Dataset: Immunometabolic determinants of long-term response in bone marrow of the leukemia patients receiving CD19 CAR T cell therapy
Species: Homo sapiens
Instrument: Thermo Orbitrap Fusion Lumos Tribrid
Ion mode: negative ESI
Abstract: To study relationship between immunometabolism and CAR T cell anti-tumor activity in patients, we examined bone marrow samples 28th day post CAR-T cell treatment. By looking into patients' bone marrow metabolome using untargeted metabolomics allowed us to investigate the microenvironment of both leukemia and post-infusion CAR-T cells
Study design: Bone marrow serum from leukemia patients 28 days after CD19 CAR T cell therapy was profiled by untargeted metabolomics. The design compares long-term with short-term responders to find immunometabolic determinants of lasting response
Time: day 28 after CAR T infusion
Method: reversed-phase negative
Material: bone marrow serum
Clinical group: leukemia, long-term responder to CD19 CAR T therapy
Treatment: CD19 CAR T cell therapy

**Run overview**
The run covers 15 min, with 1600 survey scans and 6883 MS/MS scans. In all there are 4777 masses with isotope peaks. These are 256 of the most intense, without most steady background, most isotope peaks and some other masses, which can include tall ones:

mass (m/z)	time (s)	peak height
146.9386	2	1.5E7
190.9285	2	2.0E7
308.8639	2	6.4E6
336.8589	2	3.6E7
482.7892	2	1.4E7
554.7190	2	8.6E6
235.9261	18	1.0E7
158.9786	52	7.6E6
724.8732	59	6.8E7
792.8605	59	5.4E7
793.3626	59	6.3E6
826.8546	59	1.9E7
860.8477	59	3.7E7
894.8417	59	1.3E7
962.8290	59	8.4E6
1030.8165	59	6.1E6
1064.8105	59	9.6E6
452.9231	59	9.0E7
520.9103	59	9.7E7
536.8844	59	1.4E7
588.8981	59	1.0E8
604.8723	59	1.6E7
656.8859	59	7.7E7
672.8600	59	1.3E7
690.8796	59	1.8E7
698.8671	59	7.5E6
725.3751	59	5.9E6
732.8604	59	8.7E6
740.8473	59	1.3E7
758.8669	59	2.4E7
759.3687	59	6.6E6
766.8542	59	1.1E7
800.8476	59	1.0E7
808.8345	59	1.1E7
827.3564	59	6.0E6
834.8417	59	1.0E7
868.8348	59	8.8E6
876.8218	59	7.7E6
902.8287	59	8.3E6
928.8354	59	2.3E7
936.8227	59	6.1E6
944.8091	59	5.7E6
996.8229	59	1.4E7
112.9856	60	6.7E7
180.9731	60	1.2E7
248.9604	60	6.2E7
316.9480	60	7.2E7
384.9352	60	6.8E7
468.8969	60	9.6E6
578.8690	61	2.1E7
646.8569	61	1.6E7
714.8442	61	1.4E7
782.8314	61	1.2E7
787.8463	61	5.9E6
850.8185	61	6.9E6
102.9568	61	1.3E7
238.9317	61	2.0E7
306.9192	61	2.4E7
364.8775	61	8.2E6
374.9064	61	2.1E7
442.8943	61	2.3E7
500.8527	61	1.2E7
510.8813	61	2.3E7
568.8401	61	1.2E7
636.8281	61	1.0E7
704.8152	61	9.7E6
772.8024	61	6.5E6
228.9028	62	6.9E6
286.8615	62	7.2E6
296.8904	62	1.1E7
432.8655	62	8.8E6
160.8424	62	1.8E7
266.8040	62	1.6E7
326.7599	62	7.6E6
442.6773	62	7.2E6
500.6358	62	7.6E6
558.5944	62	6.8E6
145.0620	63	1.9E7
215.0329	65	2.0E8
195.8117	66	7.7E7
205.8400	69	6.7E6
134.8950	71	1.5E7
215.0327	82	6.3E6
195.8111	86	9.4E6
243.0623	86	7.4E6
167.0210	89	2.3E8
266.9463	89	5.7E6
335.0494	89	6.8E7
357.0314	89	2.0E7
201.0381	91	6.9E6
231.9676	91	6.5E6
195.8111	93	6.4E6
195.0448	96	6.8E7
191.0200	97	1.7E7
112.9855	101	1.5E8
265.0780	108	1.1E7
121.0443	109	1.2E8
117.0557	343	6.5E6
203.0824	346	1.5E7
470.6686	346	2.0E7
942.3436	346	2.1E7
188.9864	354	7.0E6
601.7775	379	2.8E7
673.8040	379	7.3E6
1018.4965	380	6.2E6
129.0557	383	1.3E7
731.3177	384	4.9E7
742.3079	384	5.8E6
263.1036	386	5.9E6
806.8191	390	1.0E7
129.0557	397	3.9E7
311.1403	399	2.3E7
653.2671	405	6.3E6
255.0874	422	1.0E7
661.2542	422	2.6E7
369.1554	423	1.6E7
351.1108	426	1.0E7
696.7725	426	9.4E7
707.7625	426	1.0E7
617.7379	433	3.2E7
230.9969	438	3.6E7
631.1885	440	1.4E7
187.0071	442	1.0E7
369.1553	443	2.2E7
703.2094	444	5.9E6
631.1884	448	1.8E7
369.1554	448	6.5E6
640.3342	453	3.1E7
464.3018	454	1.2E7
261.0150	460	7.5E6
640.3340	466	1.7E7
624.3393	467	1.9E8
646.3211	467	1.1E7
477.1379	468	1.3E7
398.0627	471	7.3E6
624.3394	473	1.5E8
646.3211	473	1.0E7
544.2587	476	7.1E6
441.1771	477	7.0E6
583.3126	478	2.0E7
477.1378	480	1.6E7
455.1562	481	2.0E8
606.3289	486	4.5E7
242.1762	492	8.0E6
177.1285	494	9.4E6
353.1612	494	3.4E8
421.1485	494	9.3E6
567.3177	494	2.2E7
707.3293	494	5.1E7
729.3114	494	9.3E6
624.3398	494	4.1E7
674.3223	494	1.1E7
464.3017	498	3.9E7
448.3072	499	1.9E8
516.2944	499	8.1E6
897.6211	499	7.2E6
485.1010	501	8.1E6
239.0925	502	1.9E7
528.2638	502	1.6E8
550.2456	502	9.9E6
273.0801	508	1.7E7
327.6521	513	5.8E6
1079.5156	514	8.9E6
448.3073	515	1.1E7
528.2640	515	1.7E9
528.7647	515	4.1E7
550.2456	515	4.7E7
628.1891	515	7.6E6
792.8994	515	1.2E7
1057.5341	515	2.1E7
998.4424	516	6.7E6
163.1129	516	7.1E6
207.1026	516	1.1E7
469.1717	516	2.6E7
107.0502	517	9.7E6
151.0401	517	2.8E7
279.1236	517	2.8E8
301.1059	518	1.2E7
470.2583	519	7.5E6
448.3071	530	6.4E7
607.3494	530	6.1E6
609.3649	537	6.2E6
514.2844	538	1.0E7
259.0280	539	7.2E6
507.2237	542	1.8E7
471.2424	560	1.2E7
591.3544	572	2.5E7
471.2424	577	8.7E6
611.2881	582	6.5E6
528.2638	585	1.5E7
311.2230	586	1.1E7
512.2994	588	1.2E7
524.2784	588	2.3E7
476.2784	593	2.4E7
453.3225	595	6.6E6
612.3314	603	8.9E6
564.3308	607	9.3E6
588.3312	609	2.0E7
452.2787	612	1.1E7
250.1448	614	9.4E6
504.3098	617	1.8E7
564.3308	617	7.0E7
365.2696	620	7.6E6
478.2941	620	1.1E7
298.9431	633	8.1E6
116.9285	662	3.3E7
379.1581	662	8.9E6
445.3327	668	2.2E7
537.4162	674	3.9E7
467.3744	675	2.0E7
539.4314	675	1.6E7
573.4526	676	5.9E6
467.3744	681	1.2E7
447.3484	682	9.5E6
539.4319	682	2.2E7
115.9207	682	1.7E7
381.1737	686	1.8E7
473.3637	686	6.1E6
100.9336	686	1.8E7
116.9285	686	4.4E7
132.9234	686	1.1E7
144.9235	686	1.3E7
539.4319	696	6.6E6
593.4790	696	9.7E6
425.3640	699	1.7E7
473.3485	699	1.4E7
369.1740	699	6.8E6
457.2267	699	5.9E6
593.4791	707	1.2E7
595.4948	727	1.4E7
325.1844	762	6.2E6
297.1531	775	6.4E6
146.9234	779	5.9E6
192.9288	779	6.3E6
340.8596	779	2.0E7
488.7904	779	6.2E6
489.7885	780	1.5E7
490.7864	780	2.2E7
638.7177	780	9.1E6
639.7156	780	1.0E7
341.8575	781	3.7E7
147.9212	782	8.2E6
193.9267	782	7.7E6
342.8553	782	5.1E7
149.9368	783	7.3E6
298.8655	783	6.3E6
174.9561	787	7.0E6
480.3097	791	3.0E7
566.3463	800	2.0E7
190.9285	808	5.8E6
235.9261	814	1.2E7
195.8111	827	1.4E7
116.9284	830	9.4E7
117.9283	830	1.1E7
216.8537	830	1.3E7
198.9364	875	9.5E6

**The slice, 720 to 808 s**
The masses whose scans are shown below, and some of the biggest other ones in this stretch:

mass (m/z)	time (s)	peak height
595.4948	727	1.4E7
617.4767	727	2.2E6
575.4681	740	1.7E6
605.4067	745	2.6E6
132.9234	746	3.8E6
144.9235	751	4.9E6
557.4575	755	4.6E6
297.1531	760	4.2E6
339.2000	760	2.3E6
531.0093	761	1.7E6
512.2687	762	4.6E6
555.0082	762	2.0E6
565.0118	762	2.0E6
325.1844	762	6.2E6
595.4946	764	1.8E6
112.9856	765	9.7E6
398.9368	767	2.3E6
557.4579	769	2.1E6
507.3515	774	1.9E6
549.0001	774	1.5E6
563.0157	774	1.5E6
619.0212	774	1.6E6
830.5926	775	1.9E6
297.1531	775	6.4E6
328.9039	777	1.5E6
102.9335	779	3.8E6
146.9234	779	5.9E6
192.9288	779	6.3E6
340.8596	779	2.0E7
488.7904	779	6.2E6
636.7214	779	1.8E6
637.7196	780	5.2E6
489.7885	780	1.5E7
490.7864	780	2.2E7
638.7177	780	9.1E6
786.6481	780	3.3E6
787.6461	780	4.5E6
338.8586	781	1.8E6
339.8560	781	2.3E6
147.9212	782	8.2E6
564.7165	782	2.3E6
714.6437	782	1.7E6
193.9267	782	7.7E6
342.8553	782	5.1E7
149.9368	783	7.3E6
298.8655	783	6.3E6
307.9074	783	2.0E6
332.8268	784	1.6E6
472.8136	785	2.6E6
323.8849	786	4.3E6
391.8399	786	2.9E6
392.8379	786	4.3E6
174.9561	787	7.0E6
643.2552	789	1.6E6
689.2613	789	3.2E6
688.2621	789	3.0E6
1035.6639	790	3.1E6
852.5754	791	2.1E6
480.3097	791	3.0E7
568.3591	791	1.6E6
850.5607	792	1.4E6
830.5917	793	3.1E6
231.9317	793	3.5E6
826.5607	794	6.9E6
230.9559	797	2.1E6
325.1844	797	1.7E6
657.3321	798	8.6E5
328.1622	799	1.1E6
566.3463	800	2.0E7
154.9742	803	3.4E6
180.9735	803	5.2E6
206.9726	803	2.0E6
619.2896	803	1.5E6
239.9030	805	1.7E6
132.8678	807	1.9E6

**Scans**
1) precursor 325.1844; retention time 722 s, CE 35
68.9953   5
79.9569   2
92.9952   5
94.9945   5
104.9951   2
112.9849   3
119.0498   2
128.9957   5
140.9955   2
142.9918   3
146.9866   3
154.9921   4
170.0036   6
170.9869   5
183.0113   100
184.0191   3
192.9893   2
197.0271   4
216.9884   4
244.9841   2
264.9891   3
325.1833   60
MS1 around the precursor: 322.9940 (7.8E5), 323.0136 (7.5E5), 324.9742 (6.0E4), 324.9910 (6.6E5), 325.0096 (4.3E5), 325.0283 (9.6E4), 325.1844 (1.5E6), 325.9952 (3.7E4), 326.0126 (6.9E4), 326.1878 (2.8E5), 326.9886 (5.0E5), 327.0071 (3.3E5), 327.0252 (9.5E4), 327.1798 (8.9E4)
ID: Ion C18H29O3S-, likely [M-H]- of C18H30O3S; structure open. Class: Benzene and substituted derivatives. This scan alone may not settle the call.
Assigned peaks:
- m/z 183.0113 C8H7O3S-
- m/z 325.1833 C18H29O3S- (precursor)
Candidates for C18H30O3S [M-H]-, with the chance of each:
- Dodecylbenzenesulfonic acid, CCCCCCCCCCCCc1ccc(S(=O)(=O)O)cc1: 9%
- 4-dodecan-3-ylbenzenesulfonic acid, CCCCCCCCCC(CC)c1ccc(S(=O)(=O)O)cc1: 7%
- none of these: 84%

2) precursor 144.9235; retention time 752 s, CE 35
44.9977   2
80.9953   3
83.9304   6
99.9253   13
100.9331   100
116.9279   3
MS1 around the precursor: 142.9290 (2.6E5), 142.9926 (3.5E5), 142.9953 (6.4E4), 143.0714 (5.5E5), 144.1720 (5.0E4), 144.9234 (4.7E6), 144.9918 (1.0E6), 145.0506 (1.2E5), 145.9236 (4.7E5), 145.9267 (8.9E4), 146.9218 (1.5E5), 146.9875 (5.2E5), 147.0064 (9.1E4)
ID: Likely inorganic or metal-containing ion.

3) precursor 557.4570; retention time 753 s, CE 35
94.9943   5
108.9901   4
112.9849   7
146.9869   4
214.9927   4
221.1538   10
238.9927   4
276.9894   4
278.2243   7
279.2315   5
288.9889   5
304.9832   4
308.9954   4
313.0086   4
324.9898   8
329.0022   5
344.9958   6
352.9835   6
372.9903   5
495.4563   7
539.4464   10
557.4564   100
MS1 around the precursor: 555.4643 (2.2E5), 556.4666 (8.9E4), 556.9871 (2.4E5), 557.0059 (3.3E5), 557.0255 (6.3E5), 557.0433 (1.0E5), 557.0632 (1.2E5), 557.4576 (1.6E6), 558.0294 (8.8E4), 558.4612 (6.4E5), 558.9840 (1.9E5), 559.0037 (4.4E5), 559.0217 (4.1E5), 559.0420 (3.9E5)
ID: Best ion formula, uncertain: C36H61O4-.

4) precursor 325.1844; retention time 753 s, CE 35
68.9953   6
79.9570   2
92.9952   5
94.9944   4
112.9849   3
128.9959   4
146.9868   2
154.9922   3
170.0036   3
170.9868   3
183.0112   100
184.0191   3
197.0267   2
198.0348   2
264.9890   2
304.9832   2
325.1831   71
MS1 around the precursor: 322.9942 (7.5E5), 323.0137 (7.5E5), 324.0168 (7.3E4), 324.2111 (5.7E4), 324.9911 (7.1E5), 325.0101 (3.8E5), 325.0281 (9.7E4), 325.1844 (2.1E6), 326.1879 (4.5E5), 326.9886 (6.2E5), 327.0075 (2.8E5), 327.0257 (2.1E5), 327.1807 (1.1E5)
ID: Ion C18H29O3S-, likely [M-H]- of C18H30O3S; structure open. Class: Benzene and substituted derivatives. This scan alone may not settle the call.
Assigned peaks:
- m/z 183.0112 C8H7O3S-
- m/z 325.1831 C18H29O3S- (precursor)
Candidates for C18H30O3S [M-H]-, with the chance of each:
- Dodecylbenzenesulfonic acid, CCCCCCCCCCCCc1ccc(S(=O)(=O)O)cc1: 8%
- 4-dodecan-3-ylbenzenesulfonic acid, CCCCCCCCCC(CC)c1ccc(S(=O)(=O)O)cc1: 6%
- none of these: 86%

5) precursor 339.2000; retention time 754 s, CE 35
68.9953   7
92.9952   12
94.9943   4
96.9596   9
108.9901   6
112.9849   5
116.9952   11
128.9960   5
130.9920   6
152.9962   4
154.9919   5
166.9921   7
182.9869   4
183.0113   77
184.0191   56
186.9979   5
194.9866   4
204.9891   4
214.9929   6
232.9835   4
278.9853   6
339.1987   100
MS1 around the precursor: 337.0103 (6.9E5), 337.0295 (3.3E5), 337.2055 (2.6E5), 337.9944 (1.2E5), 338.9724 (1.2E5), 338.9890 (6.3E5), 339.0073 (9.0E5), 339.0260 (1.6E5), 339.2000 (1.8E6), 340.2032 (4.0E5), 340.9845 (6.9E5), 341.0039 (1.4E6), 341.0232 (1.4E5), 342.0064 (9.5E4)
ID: Ion C19H31O3S-, likely [M-H]- of C19H32O3S; structure open. This scan alone may not settle the call.
Assigned peaks:
- m/z 183.0113 C8H7O3S-
- m/z 184.0191 C8H8O3S-•
- m/z 339.1987 C19H31O3S- (precursor)
Candidates for C19H32O3S [M-H]-, with the chance of each:
- 4-tridecylbenzenesulfonic acid, CCCCCCCCCCCCCc1ccc(S(=O)(=O)O)cc1: 28%
- 3-tridecylbenzenesulfonic acid, CCCCCCCCCCCCCc1cccc(S(=O)(=O)O)c1: 4%
- none of these: 68%

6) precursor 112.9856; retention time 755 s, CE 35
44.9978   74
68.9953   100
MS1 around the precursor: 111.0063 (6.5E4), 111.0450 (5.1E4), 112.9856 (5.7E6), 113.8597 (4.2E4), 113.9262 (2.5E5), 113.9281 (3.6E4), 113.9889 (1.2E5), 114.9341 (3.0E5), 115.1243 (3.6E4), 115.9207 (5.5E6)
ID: Likely Trifluoroacetic acid, O=C(O)C(F)(F)F (C2HF3O2, [M-H]-). Class: Carboxylic acids and derivatives.
Assigned peaks:
- m/z 68.9953 CF3- (loss of CO2)
Candidates for C2HF3O2 [M-H]-, with the chance of each:
- Trifluoroacetic acid, O=C(O)C(F)(F)F: 81%
- none of these: 19%

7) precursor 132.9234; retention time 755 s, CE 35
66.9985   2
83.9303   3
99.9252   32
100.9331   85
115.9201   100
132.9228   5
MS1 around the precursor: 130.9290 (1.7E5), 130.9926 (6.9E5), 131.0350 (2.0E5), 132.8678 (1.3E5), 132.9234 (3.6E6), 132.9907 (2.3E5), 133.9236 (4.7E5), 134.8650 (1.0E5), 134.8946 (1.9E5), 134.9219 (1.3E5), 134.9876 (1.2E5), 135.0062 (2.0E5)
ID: Likely inorganic or metal-containing ion.

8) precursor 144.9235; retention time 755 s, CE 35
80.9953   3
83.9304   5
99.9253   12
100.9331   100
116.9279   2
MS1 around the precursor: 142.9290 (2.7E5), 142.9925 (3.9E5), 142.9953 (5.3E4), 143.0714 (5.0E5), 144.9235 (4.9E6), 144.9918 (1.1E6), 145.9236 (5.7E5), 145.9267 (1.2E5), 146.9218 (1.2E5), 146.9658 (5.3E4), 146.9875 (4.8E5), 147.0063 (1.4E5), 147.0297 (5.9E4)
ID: Likely inorganic or metal-containing ion.

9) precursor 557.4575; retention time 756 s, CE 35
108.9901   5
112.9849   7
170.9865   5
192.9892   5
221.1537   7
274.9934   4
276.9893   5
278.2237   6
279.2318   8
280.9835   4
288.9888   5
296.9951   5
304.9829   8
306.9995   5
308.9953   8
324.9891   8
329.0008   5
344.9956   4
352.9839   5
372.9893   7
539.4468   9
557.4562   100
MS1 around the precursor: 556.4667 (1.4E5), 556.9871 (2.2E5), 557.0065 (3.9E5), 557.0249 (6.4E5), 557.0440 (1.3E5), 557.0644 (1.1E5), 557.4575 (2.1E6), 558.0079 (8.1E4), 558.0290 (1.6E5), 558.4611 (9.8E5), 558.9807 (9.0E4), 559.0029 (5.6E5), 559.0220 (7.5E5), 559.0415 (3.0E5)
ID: Best ion formula, uncertain: C36H61O4-.

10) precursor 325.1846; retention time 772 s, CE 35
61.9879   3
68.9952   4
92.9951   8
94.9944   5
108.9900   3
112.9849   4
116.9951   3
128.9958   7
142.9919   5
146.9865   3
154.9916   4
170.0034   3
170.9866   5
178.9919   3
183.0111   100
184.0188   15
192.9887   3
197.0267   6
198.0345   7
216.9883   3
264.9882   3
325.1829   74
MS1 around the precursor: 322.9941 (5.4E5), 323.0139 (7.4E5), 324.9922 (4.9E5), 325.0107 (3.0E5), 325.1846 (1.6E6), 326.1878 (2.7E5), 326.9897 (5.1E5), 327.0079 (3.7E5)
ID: Ion C18H29O3S-, likely [M-H]- of C18H30O3S; structure open. Class: Benzene and substituted derivatives.
Assigned peaks:
- m/z 183.0111 C8H7O3S-
- m/z 184.0188 C8H8O3S-•
- m/z 197.0267 C9H9O3S-
- m/z 325.1829 C18H29O3S- (precursor)
Candidates for C18H30O3S [M-H]-, with the chance of each:
- 4-dodecan-3-ylbenzenesulfonic acid, CCCCCCCCCC(CC)c1ccc(S(=O)(=O)O)cc1: 33%
- 4-dodecan-2-ylbenzenesulfonic acid, CCCCCCCCCCC(C)c1ccc(S(=O)(=O)O)cc1: 6%
- Dodecylbenzenesulfonic acid, CCCCCCCCCCCCc1ccc(S(=O)(=O)O)cc1: 3%
- none of these: 58%

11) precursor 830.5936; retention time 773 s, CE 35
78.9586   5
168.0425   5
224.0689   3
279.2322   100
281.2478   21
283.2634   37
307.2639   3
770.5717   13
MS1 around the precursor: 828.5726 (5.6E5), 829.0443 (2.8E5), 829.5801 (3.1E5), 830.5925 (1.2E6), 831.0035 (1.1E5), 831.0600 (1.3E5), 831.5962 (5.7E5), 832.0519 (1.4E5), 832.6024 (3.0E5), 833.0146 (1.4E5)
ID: Ion C45H85NO10P-, likely [M+HCOO]- of C44H84NO8P; structure open. Class: Glycerophospholipids.
Assigned peaks:
- m/z 78.9586 O3P-
- m/z 168.0425 C4H11NO4P-
- m/z 279.2322 C18H31O2-
- m/z 281.2478 C18H33O2-
- m/z 283.2634 C18H35O2-

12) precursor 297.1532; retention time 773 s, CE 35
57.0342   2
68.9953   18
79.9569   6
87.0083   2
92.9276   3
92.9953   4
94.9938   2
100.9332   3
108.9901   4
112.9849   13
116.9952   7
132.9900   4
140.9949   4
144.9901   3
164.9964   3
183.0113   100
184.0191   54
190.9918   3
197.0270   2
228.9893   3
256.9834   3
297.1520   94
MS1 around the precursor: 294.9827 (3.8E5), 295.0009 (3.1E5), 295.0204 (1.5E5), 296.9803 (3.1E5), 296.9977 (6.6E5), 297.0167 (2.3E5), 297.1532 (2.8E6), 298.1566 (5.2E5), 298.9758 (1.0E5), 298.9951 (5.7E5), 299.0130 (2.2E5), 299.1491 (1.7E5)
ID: Ion C16H25O3S-, likely [M-H]- of C16H26O3S; structure open. Class: Benzene and substituted derivatives.
Assigned peaks:
- m/z 183.0113 C8H7O3S-
- m/z 184.0191 C8H8O3S-•
- m/z 297.1520 C16H25O3S- (precursor)
Candidates for C16H26O3S [M-H]-, with the chance of each:
- 4-decan-2-ylbenzenesulfonic acid, CCCCCCCCC(C)c1ccc(S(=O)(=O)O)cc1: 6%
- 4-decan-3-ylbenzenesulfonic acid, CCCCCCCC(CC)c1ccc(S(=O)(=O)O)cc1: 4%
- none of these: 90%

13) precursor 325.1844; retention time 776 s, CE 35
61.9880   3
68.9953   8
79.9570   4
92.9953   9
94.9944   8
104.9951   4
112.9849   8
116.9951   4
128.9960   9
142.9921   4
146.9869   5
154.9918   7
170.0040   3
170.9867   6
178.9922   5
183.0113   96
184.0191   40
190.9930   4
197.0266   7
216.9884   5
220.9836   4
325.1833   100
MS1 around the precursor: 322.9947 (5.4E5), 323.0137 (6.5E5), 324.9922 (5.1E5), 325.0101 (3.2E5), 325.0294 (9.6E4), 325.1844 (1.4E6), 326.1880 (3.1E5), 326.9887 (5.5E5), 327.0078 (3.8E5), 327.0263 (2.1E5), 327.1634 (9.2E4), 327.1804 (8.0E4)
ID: Ion C18H29O3S-, likely [M-H]- of C18H30O3S; structure open. Class: Benzene and substituted derivatives.
Assigned peaks:
- m/z 183.0113 C8H7O3S-
- m/z 184.0191 C8H8O3S-•
- m/z 197.0266 C9H9O3S-
- m/z 325.1833 C18H29O3S- (precursor)
Candidates for C18H30O3S [M-H]-, with the chance of each:
- 4-dodecan-3-ylbenzenesulfonic acid, CCCCCCCCCC(CC)c1ccc(S(=O)(=O)O)cc1: 33%
- 4-dodecan-2-ylbenzenesulfonic acid, CCCCCCCCCCC(C)c1ccc(S(=O)(=O)O)cc1: 6%
- Dodecylbenzenesulfonic acid, CCCCCCCCCCCCc1ccc(S(=O)(=O)O)cc1: 3%
- none of these: 58%

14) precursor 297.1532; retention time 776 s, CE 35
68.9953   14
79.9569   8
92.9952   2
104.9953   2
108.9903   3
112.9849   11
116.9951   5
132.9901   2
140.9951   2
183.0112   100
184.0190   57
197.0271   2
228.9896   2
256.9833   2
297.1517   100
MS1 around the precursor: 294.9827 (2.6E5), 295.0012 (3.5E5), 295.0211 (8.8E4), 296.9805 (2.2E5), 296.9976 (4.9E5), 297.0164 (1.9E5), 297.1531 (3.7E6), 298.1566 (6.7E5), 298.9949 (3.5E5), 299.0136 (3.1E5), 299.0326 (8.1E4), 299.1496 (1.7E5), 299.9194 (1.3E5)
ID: Ion C16H25O3S-, likely [M-H]- of C16H26O3S; structure open. Class: Benzene and substituted derivatives.
Assigned peaks:
- m/z 183.0112 C8H7O3S-
- m/z 184.0190 C8H8O3S-•
- m/z 297.1517 C16H25O3S- (precursor)
Candidates for C16H26O3S [M-H]-, with the chance of each:
- 4-decan-2-ylbenzenesulfonic acid, CCCCCCCCC(C)c1ccc(S(=O)(=O)O)cc1: 6%
- 4-decan-3-ylbenzenesulfonic acid, CCCCCCCC(CC)c1ccc(S(=O)(=O)O)cc1: 4%
- none of these: 90%

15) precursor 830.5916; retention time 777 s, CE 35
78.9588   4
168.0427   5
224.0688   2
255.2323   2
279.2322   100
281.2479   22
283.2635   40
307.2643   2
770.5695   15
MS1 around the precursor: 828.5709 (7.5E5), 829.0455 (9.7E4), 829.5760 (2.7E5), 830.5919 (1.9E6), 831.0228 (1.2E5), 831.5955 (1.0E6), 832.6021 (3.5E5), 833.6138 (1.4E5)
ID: Lipid: PC 36:2 (C44H84NO8P, [M+HCOO]-).
Assigned peaks:
- m/z 78.9588 O3P-
- m/z 168.0427 C4H11NO4P-
- m/z 279.2322 C18H31O2-
- m/z 281.2479 C18H33O2-
- m/z 283.2635 C18H35O2-

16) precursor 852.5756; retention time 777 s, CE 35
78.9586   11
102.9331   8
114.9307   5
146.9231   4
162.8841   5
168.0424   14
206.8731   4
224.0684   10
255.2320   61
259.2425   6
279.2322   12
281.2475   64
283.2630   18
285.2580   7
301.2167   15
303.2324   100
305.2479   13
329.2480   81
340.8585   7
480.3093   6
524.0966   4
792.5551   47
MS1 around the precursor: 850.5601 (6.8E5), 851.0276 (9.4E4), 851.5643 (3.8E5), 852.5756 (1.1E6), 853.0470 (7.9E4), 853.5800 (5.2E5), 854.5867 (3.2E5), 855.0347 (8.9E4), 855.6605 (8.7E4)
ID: PC 38:5, C46H82NO8P, [M+HCOO]-; phosphatidylcholine by its class-specific fragments.
Assigned peaks:
- m/z 78.9586 O3P-
- m/z 168.0424 C4H11NO4P-
- m/z 224.0684 C7H15NO5P-
- m/z 255.2320 C16H31O2-
- m/z 259.2425 C19H31-
- m/z 279.2322 C18H31O2-
- m/z 281.2475 C18H33O2-
- m/z 283.2630 C18H35O2-
- m/z 285.2580 C21H33-
- m/z 301.2167 C20H29O2-
- m/z 305.2479 C20H33O2-

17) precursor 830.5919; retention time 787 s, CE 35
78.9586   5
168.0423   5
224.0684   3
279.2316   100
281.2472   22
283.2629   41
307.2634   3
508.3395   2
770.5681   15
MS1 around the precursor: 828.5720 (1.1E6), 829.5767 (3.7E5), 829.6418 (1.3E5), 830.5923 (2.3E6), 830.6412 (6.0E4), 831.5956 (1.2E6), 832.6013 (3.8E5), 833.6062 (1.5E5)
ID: [M+HCOO]- of PC 36:2, C44H84NO8P (rule-based lipid annotation). Only the total of carbons and double bonds is known.
Assigned peaks:
- m/z 78.9586 O3P-
- m/z 168.0423 C4H11NO4P-
- m/z 279.2316 C18H31O2-
- m/z 281.2472 C18H33O2-
- m/z 283.2629 C18H35O2-
- m/z 770.5681 C43H81NO8P- (loss of C2H4O2)

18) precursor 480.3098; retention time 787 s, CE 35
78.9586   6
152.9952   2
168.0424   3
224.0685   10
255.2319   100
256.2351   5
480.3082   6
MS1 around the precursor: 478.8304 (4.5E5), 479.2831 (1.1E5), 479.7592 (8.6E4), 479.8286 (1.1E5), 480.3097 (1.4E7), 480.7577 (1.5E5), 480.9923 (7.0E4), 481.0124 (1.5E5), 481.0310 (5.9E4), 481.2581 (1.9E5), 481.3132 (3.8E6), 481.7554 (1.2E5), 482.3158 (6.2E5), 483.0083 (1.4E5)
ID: Ion formula C23H47NO7P-; adduct and structure open. Class: Glycerophospholipids.
Assigned peaks:
- m/z 78.9586 O3P-
- m/z 224.0685 C7H15NO5P-
- m/z 255.2319 C16H31O2-
- m/z 480.3082 C23H47NO7P- (precursor)

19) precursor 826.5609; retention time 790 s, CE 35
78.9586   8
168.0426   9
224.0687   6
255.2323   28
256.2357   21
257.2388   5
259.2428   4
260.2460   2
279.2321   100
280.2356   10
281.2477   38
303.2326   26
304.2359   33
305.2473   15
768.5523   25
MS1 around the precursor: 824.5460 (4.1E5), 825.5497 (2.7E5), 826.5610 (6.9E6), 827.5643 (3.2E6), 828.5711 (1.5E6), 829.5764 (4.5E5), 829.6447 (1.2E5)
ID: Ion formula C45H81NO10P-; adduct and structure open. Class: Glycerophospholipids.
Assigned peaks:
- m/z 78.9586 O3P-
- m/z 168.0426 C4H11NO4P-
- m/z 224.0687 C7H15NO5P-
- m/z 255.2323 C16H31O2-
- m/z 279.2321 C18H31O2-
- m/z 281.2477 C18H33O2-
- m/z 305.2473 C20H33O2-
- m/z 768.5523 C43H79NO8P- (loss of C2H2O2)

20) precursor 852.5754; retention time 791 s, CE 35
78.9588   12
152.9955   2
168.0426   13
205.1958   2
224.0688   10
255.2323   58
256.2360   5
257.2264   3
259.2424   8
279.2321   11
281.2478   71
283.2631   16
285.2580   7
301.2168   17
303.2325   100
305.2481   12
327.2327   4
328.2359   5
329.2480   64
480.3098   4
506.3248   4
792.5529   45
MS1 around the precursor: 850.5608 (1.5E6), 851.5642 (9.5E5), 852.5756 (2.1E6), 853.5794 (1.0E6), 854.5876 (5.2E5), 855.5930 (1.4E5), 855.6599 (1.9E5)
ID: Best ion formula, uncertain: C45H84NNaO10P-. Another ion of the same compound would help confirm this.
Assigned peaks:
- m/z 78.9588 O3P-
- m/z 255.2323 C16H31O2-
- m/z 259.2424 C19H31-
- m/z 279.2321 C18H31O2-
- m/z 281.2478 C18H33O2-
- m/z 283.2631 C18H35O2-
- m/z 285.2580 C21H33-
- m/z 792.5529 C45H79NO8P-

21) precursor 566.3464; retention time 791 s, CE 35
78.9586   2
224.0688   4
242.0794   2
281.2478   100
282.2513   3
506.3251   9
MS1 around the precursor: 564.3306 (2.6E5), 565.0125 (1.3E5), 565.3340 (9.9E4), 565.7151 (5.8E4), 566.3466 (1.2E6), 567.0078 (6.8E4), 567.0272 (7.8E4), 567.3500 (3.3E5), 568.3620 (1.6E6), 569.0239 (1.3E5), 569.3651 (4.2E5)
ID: lysophosphatidylcholine; LPC 18:1; C26H52NO7P; [M+HCOO]-. Double-bond position and branching are not determined.
Assigned peaks:
- m/z 224.0688 C7H15NO5P-
- m/z 281.2478 C18H33O2-

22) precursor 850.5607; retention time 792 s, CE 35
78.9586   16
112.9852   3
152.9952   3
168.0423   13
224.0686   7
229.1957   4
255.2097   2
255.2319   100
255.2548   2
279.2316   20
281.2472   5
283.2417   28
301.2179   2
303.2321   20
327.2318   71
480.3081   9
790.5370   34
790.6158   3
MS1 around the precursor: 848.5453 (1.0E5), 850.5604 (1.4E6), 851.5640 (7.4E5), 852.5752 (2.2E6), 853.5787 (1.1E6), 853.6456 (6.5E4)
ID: The fragments point to phosphatidylcholine: PC 16:0_22:6, C46H80NO8P, [M+HCOO]-.
Assigned peaks:
- m/z 78.9586 O3P-
- m/z 168.0423 C4H11NO4P-
- m/z 224.0686 C7H15NO5P-
- m/z 255.2319 C16H31O2-
- m/z 279.2316 C18H31O2-
- m/z 281.2472 C18H33O2-
- m/z 283.2417 C21H31-
- m/z 303.2321 C20H31O2-
- m/z 327.2318 C22H31O2-
- m/z 790.5370 C45H77NO8P- (loss of C2H4O2)

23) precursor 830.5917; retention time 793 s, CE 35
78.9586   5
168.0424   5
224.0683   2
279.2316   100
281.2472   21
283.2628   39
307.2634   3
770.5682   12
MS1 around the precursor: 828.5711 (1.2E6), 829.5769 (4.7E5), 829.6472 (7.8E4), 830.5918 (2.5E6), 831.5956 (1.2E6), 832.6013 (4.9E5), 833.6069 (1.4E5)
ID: PC 36:2, C44H84NO8P, [M+HCOO]-; phosphatidylcholine by its class-specific fragments.
Assigned peaks:
- m/z 78.9586 O3P-
- m/z 168.0424 C4H11NO4P-
- m/z 279.2316 C18H31O2-
- m/z 281.2472 C18H33O2-
- m/z 283.2628 C18H35O2-
- m/z 770.5682 C43H81NO8P- (loss of C2H4O2)

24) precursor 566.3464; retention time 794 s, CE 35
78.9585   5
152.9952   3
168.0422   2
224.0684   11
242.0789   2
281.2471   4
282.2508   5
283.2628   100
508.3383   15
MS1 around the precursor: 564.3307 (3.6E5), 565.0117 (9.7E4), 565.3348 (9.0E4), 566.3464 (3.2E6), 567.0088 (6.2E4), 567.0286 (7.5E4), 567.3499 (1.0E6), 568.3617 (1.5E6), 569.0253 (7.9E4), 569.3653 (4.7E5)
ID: Ion C27H53NO9P-, likely [M-H]- of C27H54NO9P; structure open. Class: Glycerophospholipids.
Assigned peaks:
- m/z 78.9585 O3P-
- m/z 224.0684 C7H15NO5P-
- m/z 281.2471 C18H33O2-
- m/z 283.2628 C18H35O2-
- m/z 508.3383 C25H51NO7P- (loss of C2H2O2)
Candidates for C27H54NO9P [M-H]-, with the chance of each:
- CCCCCCCCCCCCCCCCCC(=O)OCC(COP(=O)([O-])OCC[N+](C)(C)C)OC(=O)O (in silico): 12%
- none of these: 88%

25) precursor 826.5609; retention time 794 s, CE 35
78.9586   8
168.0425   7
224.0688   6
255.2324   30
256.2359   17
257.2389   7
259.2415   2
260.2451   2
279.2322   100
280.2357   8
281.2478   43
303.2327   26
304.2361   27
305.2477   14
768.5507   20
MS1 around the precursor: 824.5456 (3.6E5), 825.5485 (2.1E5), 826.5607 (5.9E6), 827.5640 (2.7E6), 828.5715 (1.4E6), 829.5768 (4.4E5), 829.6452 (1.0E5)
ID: Ion formula C45H81NO10P-; adduct and structure open. Class: Glycerophospholipids.
Assigned peaks:
- m/z 78.9586 O3P-
- m/z 168.0425 C4H11NO4P-
- m/z 224.0688 C7H15NO5P-
- m/z 255.2324 C16H31O2-
- m/z 279.2322 C18H31O2-
- m/z 281.2478 C18H33O2-
- m/z 305.2477 C20H33O2-
- m/z 768.5507 C43H79NO8P- (loss of C2H2O2)

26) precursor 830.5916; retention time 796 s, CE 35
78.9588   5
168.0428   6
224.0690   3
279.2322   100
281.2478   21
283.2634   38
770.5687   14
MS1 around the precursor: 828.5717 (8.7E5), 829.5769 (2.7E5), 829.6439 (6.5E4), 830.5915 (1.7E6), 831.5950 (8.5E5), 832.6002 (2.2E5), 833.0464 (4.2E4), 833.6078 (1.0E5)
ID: phosphatidylcholine; PC 36:2; C44H84NO8P; [M+HCOO]-.
Assigned peaks:
- m/z 78.9588 O3P-
- m/z 168.0428 C4H11NO4P-
- m/z 279.2322 C18H31O2-
- m/z 281.2478 C18H33O2-
- m/z 283.2634 C18H35O2-
- m/z 770.5687 C43H81NO8P- (loss of C2H4O2)

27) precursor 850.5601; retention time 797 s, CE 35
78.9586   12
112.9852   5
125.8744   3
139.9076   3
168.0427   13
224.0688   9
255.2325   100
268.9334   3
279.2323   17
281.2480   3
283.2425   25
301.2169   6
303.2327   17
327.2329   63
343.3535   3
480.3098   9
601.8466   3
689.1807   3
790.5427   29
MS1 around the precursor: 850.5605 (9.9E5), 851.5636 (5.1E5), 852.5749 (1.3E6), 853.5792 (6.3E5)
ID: [M+HCOO]- of PC 38:6, C46H80NO8P.
Assigned peaks:
- m/z 78.9586 O3P-
- m/z 168.0427 C4H11NO4P-
- m/z 224.0688 C7H15NO5P-
- m/z 255.2325 C16H31O2-
- m/z 279.2323 C18H31O2-
- m/z 283.2425 C21H31-
- m/z 480.3098 C30H42NO4-

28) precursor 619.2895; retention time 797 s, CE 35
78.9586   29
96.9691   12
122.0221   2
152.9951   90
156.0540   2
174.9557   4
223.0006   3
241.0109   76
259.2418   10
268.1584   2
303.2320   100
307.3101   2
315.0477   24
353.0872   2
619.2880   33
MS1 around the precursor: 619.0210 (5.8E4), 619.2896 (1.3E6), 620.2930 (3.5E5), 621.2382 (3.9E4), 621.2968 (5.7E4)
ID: [M-H]- of LPI 20:4, C29H49O12P (rule-based lipid annotation).
Assigned peaks:
- m/z 78.9586 O3P-
- m/z 96.9691 H2O4P-
- m/z 152.9951 C3H6O5P-
- m/z 241.0109 C6H10O8P-
- m/z 259.2418 C19H31-
- m/z 303.2320 C20H31O2-
- m/z 315.0477 C9H16O10P-
- m/z 619.2880 C29H48O12P- (precursor)

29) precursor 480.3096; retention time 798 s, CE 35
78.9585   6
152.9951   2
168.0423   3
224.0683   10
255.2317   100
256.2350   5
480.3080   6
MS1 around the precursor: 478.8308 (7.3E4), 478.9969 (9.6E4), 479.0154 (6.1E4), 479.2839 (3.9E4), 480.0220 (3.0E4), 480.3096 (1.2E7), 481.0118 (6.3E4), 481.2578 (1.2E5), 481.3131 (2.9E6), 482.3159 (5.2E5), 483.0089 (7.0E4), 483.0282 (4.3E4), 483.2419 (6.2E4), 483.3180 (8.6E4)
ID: Ion formula C23H47NO7P-; adduct and structure open. Class: Glycerophospholipids.
Assigned peaks:
- m/z 78.9585 O3P-
- m/z 224.0683 C7H15NO5P-
- m/z 255.2317 C16H31O2-
- m/z 480.3080 C23H47NO7P- (precursor)

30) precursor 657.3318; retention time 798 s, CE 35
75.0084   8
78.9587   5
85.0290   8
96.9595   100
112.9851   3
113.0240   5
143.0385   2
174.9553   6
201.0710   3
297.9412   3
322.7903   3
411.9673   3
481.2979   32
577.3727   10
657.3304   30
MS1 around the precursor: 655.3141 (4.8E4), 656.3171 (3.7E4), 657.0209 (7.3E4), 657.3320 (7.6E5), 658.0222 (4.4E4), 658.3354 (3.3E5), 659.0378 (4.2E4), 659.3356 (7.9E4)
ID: Ion C33H53O11S-, likely [M-H]- of C33H54O11S; structure open. Class: Steroids and steroid derivatives.
Assigned peaks:
- m/z 75.0084 C2H3O3-
- m/z 85.0290 C4H5O2-
- m/z 96.9595 HO4S-
- m/z 113.0240 C5H5O3-
- m/z 481.2979 C27H45O5S-
- m/z 577.3727 C33H53O8- (loss of SO3)
- m/z 657.3304 C33H53O11S- (precursor)
Candidates for C33H54O11S [M-H]-, with the chance of each:
- CC(C)CCCC(C)C1CCC2C3CC(OS(=O)(=O)O)C4CC(OC5OC(C(=O)O)C(O)C(O)C5O)CCC4(C)C3=CCC12C (in silico): 13%
- CC(C)C(CCC(C)C1CCC2C3CC=C4CC(OS(=O)(=O)O)CCC4(C)C3CCC12C)OC1OC(C(=O)O)C(O)C(O)C1O: 11%
- none of these: 76%

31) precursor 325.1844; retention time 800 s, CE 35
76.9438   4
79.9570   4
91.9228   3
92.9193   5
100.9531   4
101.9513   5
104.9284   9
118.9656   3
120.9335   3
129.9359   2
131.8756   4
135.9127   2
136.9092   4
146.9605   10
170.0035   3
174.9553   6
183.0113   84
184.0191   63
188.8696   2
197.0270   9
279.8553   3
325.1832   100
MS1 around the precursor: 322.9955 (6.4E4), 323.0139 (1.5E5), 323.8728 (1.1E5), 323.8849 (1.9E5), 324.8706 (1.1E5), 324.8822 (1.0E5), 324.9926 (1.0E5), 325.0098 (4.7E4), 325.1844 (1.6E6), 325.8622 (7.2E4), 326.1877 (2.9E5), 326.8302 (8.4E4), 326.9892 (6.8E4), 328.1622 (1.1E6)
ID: Ion C18H29O3S-, likely [M-H]- of C18H30O3S; structure open. Class: Benzene and substituted derivatives.
Assigned peaks:
- m/z 183.0113 C8H7O3S-
- m/z 184.0191 C8H8O3S-•
- m/z 197.0270 C9H9O3S-
- m/z 325.1832 C18H29O3S- (precursor)
Candidates for C18H30O3S [M-H]-, with the chance of each:
- 4-dodecan-2-ylbenzenesulfonic acid, CCCCCCCCCCC(C)c1ccc(S(=O)(=O)O)cc1: 30%
- 4-dodecan-3-ylbenzenesulfonic acid, CCCCCCCCCC(CC)c1ccc(S(=O)(=O)O)cc1: 10%
- Dodecylbenzenesulfonic acid, CCCCCCCCCCCCc1ccc(S(=O)(=O)O)cc1: 3%
- none of these: 57%

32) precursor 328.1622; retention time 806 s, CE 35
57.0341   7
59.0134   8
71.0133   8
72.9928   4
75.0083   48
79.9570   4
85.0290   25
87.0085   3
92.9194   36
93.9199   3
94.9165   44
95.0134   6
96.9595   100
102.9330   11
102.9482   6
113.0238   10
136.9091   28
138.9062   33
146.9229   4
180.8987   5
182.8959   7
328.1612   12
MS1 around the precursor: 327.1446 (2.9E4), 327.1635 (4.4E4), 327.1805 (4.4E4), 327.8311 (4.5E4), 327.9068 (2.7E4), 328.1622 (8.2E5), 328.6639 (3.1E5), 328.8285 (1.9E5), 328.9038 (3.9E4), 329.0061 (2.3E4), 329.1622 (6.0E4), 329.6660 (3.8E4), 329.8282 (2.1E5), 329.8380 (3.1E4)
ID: No annotation.

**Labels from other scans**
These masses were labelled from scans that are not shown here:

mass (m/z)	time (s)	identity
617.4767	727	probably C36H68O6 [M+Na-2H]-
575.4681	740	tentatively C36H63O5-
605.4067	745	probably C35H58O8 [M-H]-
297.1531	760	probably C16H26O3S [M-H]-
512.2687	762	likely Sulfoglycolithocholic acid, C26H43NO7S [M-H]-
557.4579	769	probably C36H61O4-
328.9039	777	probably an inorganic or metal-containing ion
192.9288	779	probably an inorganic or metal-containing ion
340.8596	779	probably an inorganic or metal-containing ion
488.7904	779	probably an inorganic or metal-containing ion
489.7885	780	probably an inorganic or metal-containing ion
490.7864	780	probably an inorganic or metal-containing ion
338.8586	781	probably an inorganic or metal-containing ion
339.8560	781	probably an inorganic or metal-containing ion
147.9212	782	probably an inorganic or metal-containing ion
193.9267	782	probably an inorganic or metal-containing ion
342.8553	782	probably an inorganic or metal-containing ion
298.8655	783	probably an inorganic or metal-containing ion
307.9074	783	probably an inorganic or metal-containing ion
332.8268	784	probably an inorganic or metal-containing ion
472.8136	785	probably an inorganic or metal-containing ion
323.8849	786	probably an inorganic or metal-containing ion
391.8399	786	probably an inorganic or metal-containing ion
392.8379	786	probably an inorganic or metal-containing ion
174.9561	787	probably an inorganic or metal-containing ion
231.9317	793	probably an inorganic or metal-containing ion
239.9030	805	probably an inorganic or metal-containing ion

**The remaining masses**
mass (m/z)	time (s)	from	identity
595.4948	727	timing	probably [M-H]- of the molecule that gives 617.4767 (C36H68O6)
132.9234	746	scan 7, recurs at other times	probably an inorganic or metal-containing ion (perhaps background, or a peak's tail)
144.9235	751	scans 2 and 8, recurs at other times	probably an inorganic or metal-containing ion (perhaps background, or a peak's tail)
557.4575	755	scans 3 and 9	tentatively C36H61O4-
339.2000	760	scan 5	probably C19H32O3S [M-H]-
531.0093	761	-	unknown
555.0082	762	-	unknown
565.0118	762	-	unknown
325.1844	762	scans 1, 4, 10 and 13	probably C18H30O3S [M-H]-
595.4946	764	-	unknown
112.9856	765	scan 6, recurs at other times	likely Trifluoroacetic acid, C2HF3O2 [M-H]-, usually a lab contaminant (perhaps background, or a peak's tail)
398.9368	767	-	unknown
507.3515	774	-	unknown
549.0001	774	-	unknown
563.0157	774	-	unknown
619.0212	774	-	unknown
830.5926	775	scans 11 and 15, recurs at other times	PC 36:2, C44H84NO8P [M+HCOO]- (perhaps background, or a peak's tail)
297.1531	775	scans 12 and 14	probably C16H26O3S [M-H]-
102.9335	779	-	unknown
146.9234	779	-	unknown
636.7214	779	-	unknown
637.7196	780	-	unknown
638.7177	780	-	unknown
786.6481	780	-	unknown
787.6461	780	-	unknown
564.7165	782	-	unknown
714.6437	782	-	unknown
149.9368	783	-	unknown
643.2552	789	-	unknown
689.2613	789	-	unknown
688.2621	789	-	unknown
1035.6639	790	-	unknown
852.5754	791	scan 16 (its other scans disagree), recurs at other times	PC 38:5, C46H82NO8P [M+HCOO]- (perhaps background, or a peak's tail)
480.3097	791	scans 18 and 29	C23H47NO7P-
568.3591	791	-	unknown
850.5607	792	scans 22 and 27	PC 16:0_22:6, C46H80NO8P [M+HCOO]-
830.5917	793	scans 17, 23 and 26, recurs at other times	PC 36:2, C44H84NO8P [M+HCOO]- (perhaps background, or a peak's tail)
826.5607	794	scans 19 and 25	C45H81NO10P-
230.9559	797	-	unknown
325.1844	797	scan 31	probably C18H30O3S [M-H]-
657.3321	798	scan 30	probably C33H54O11S [M-H]-
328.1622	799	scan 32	unknown
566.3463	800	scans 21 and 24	LPC 18:1, C26H52NO7P [M+HCOO]-
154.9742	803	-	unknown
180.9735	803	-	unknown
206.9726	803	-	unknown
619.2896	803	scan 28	LPI 20:4, C29H49O12P [M-H]-
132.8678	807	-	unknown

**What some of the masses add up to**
- At 727 s, 2 masses probably come from one molecule, C36H68O6: 617.4767 [M+Na-2H]- and 595.4948 [M-H]-.